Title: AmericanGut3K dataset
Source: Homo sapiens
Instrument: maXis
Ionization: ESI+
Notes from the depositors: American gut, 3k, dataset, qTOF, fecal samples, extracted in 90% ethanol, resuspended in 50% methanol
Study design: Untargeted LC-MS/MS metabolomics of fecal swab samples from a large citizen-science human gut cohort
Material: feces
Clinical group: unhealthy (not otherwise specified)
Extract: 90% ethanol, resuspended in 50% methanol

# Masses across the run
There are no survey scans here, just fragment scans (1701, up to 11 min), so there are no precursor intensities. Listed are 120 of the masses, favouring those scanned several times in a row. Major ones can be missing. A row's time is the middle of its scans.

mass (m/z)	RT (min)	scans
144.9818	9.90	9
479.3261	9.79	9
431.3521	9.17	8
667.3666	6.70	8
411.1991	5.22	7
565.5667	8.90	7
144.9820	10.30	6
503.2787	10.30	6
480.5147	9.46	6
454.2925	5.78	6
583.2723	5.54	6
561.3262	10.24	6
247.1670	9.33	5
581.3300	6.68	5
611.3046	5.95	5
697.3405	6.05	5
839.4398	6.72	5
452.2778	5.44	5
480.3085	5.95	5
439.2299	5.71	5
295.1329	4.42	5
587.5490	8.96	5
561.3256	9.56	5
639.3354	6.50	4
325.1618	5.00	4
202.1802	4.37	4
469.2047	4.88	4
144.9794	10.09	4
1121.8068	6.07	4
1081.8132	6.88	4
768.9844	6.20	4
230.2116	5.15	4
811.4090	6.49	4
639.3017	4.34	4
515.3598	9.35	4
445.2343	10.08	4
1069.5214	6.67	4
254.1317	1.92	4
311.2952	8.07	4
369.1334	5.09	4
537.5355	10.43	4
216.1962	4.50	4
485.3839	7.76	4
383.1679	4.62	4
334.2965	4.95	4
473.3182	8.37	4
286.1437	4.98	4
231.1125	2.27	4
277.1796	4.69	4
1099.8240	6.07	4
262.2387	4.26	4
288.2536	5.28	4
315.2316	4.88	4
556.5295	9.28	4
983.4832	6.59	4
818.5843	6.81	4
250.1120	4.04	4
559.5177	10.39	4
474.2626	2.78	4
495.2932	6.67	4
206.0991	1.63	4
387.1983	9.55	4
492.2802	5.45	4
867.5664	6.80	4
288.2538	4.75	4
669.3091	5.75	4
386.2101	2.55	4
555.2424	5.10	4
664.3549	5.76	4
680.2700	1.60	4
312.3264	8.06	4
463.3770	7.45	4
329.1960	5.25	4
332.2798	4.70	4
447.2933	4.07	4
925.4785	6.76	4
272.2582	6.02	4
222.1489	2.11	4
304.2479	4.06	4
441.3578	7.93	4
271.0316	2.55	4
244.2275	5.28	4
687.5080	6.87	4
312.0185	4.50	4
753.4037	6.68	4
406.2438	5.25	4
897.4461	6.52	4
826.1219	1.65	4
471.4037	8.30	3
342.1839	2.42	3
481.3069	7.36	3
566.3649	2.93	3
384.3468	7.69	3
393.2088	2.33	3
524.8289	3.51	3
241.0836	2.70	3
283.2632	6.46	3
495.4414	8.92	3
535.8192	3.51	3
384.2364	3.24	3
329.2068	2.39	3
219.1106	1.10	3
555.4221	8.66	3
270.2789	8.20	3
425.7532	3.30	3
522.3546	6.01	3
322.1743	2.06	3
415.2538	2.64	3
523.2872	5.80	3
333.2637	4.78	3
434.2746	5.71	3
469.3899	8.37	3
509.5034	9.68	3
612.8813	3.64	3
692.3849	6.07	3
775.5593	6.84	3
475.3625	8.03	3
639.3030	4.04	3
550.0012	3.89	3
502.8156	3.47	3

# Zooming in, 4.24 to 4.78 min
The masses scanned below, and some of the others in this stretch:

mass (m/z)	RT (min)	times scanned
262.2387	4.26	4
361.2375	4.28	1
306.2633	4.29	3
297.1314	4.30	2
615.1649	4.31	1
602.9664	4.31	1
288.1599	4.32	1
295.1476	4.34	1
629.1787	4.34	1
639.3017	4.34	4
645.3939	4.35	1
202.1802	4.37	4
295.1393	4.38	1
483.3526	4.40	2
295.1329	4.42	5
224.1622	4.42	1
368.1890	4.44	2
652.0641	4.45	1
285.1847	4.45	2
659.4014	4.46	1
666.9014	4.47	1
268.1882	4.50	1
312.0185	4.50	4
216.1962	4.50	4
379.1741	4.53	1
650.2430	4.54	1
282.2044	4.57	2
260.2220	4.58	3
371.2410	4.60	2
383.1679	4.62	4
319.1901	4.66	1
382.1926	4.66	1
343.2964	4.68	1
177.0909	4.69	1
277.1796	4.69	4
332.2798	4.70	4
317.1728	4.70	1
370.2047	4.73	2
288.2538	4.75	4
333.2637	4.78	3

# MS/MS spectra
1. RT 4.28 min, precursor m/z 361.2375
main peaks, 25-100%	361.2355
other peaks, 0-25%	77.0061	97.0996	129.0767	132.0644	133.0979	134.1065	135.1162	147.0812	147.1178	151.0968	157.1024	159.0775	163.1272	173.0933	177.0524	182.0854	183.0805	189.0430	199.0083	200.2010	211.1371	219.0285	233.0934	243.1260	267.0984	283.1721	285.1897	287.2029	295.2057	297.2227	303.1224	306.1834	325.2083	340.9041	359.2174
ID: Ion formula C22H33O4+; adduct and structure open. A better scan would help confirm this.

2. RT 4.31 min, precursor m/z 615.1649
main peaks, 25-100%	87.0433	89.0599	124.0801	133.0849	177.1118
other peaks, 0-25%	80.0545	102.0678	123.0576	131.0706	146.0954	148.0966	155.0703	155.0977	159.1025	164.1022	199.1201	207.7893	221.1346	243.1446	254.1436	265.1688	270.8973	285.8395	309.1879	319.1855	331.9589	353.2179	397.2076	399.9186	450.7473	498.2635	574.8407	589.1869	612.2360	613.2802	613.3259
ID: Low-mass fragments fit 155.0703 C8H11O3+, 148.0966 C6H14NO3+, 146.0954 C10H12N+, 131.0706 C6H11O3+, 89.0599 C4H9O2+, 87.0433 C4H7O2+. Formula: undetermined. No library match.

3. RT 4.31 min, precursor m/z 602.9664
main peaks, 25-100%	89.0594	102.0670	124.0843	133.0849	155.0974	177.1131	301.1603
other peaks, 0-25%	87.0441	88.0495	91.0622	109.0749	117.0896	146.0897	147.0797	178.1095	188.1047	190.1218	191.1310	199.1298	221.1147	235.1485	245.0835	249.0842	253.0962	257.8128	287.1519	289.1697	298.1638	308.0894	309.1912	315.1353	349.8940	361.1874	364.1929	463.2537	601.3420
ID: Low-mass fragments fit 109.0749 C6H9N2+, 89.0594 C4H9O2+, 87.0441 C4H7O2+. Formula: undetermined. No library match.

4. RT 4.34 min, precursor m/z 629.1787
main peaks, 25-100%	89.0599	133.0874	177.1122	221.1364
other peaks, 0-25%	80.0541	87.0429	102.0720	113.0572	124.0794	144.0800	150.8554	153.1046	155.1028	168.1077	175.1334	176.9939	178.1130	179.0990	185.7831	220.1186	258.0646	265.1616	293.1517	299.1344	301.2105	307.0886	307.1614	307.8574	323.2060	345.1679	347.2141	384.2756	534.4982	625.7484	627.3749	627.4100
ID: Low-mass fragments fit 144.0800 C10H10N+, 89.0599 C4H9O2+, 87.0429 C4H7O2+. Formula: undetermined. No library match.

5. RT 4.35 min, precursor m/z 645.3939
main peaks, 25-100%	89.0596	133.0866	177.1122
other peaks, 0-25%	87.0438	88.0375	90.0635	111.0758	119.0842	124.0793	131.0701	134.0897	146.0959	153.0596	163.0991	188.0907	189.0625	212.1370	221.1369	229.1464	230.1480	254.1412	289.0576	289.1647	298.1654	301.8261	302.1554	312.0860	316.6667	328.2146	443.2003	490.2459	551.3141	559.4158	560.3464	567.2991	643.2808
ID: Low-mass fragments fit 146.0959 C10H12N+, 89.0596 C4H9O2+, 87.0438 C4H7O2+. Formula: undetermined. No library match.

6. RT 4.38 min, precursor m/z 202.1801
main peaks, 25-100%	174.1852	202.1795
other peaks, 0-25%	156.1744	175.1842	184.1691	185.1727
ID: Ion C11H24NO2+, likely [M+H]+ of C11H23NO2; structure open. Estimated probability 0.96.
Structure candidates for C11H23NO2 [M+H]+, most likely first: CCCCCCCCN(C=O)CCO (in silico), p=0.18; other, p=0.82
Peak formulas, by exact mass: 156.1744 = C10H22N+; 174.1852 = C10H24NO+; 184.1691 = C11H22NO+; 202.1795 = C11H24NO2+ (precursor)

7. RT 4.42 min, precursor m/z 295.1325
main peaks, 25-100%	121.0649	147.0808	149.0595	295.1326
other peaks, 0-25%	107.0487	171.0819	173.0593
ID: Ion C19H19O3+, likely [M+H]+ of C19H18O3; structure open. Estimated probability 0.71.
Peak formulas, by exact mass: 107.0487 = C7H7O+; 121.0649 = C8H9O+; 147.0808 = C10H11O+; 149.0595 = C9H9O2+; 173.0593 = C11H9O2+; 295.1326 = C19H19O3+ (precursor)

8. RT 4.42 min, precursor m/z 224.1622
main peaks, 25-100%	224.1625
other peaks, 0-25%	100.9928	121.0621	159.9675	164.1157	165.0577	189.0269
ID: Elutes with scan 6, and together they fit one molecule, C11H23NO2, as [M+H]+ there and [M+Na]+ here. That would make the ion C11H23NNaO2+.

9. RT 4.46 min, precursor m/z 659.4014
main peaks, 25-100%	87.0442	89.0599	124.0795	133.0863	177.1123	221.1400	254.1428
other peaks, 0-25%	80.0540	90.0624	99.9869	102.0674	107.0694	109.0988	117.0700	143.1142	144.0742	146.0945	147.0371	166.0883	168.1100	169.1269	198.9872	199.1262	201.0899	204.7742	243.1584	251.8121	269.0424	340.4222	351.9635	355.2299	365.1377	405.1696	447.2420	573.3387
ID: Best ion formula, uncertain: C34H59O12+. Estimated probability 0.61.
Peak formulas, by exact mass: 87.0442 = C4H7O2+; 89.0599 = C4H9O2+; 107.0694 = C4H11O3+; 117.0700 = C9H9+; 201.0899 = C13H13O2+; 243.1584 = C13H23O4+; 269.0424 = C15H9O5+; 355.2299 = C16H35O8+; 447.2420 = C18H39O12+; 573.3387 = C33H49O8+

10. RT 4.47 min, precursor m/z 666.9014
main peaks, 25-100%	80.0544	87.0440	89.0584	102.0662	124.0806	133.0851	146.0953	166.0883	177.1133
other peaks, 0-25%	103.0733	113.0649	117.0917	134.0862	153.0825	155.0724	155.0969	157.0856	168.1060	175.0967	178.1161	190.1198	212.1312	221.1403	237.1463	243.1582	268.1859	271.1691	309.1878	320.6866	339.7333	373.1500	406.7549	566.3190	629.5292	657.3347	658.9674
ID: Low-mass fragments fit 146.0953 C10H12N+, 87.0440 C4H7O2+. Formula: undetermined. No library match.

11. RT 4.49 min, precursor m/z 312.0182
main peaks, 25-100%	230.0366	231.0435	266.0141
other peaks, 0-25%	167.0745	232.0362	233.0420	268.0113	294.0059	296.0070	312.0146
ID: Formula: undetermined. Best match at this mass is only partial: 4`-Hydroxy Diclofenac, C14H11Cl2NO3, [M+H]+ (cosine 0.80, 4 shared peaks).

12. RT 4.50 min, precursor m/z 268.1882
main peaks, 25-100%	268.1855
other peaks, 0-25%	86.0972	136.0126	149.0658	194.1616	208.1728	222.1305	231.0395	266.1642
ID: Ion formula C13H27NNaO3+; adduct and structure open. This ion alone may not settle the call.

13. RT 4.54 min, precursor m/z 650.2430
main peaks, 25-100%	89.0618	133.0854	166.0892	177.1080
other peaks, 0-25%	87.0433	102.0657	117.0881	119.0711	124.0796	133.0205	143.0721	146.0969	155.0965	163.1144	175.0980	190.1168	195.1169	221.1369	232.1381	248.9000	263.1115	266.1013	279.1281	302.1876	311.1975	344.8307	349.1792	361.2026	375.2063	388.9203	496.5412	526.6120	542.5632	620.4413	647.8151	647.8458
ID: Low-mass fragments fit 146.0969 C10H12N+, 87.0433 C4H7O2+. Formula: undetermined. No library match.

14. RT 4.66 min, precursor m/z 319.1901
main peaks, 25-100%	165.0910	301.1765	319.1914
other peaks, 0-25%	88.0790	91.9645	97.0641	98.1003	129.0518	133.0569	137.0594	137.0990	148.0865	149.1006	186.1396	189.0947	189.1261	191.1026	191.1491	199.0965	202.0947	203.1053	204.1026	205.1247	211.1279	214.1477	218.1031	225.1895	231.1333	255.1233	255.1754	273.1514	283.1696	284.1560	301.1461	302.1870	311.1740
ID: Ion formula C19H27O4+; adduct and structure open. Estimated probability 0.99.
Peak formulas, by exact mass: 97.0641 = C6H9O+; 137.0594 = C8H9O2+; 165.0910 = C10H13O2+; 186.1396 = C14H18+•; 189.1261 = C13H17O+; 199.0965 = C10H15O4+; 203.1053 = C13H15O2+; 283.1696 = C19H23O2+; 302.1870 = C19H26O3+•; 319.1914 = C19H27O4+ (precursor)

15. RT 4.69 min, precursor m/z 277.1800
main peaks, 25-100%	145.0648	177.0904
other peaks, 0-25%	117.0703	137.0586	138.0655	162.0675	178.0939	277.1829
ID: Ion formula C17H25O3+; adduct and structure open. Estimated probability 1.00. Likely class: Phenols.
Peak formulas, by exact mass: 117.0703 = C9H9+; 137.0586 = C8H9O2+; 145.0648 = C10H9O+; 177.0904 = C11H13O2+

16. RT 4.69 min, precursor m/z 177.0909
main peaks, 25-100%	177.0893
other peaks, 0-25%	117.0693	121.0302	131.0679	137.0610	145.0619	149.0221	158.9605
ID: Best ion formula, uncertain: C11H13O2+. The call may need more than this one scan.

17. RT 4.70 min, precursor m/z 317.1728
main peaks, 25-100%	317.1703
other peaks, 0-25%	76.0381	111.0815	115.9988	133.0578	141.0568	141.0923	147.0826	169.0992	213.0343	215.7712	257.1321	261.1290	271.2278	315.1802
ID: Best ion formula, uncertain: C17H26NaO4+. A better scan would help confirm this.

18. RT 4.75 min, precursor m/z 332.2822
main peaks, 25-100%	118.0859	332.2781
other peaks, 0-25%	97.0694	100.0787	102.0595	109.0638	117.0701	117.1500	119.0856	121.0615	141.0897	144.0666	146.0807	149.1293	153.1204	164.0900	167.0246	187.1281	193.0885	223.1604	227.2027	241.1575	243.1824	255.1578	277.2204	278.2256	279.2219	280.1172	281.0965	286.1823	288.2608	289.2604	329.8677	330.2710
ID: Low-mass fragments fit 119.0856 C9H11+, 118.0859 C5H12NO2+, 117.0701 C9H9+. Formula: undetermined. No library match.

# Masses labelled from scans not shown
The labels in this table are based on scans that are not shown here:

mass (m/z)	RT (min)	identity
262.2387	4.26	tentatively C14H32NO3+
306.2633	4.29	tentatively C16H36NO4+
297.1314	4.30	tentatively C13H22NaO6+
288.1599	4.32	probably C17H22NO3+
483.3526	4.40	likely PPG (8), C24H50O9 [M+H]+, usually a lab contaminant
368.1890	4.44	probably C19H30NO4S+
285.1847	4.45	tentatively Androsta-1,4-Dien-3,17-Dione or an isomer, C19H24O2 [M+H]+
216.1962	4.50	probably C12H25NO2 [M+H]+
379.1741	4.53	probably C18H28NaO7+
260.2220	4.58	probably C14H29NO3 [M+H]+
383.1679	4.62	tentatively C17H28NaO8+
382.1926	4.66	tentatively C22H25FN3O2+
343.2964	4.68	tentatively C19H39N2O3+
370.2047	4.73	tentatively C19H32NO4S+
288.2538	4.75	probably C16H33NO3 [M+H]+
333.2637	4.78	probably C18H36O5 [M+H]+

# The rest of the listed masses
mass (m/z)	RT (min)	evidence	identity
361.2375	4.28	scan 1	probably C22H33O4+
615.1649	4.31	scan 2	no label
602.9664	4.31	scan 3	no label
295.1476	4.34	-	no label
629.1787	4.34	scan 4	no label
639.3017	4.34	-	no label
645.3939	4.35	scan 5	no label
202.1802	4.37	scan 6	probably C11H23NO2 [M+H]+
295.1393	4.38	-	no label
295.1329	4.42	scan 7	probably C19H18O3 [M+H]+
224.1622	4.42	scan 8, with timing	probably [M+Na]+ of the molecule that gives 202.1802 (C11H23NO2)
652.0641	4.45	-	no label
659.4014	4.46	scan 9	tentatively C34H59O12+
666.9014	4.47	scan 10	no label
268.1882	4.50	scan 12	probably C13H27NNaO3+
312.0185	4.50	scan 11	no label
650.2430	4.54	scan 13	no label
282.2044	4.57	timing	probably [M+Na]+ of the molecule that gives 260.2220 (C14H29NO3)
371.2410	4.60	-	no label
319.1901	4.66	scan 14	C19H27O4+
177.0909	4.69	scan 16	tentatively C11H13O2+
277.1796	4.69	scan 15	C17H25O3+
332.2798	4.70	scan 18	no label
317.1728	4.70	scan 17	tentatively C17H26NaO4+

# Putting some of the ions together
- At 4.37 min, 2 masses probably come from one molecule, C11H23NO2: 202.1802 [M+H]+ and 224.1622 [M+Na]+.
- At 4.58 min, 2 masses probably come from one molecule, C14H29NO3: 260.2220 [M+H]+ and 282.2044 [M+Na]+.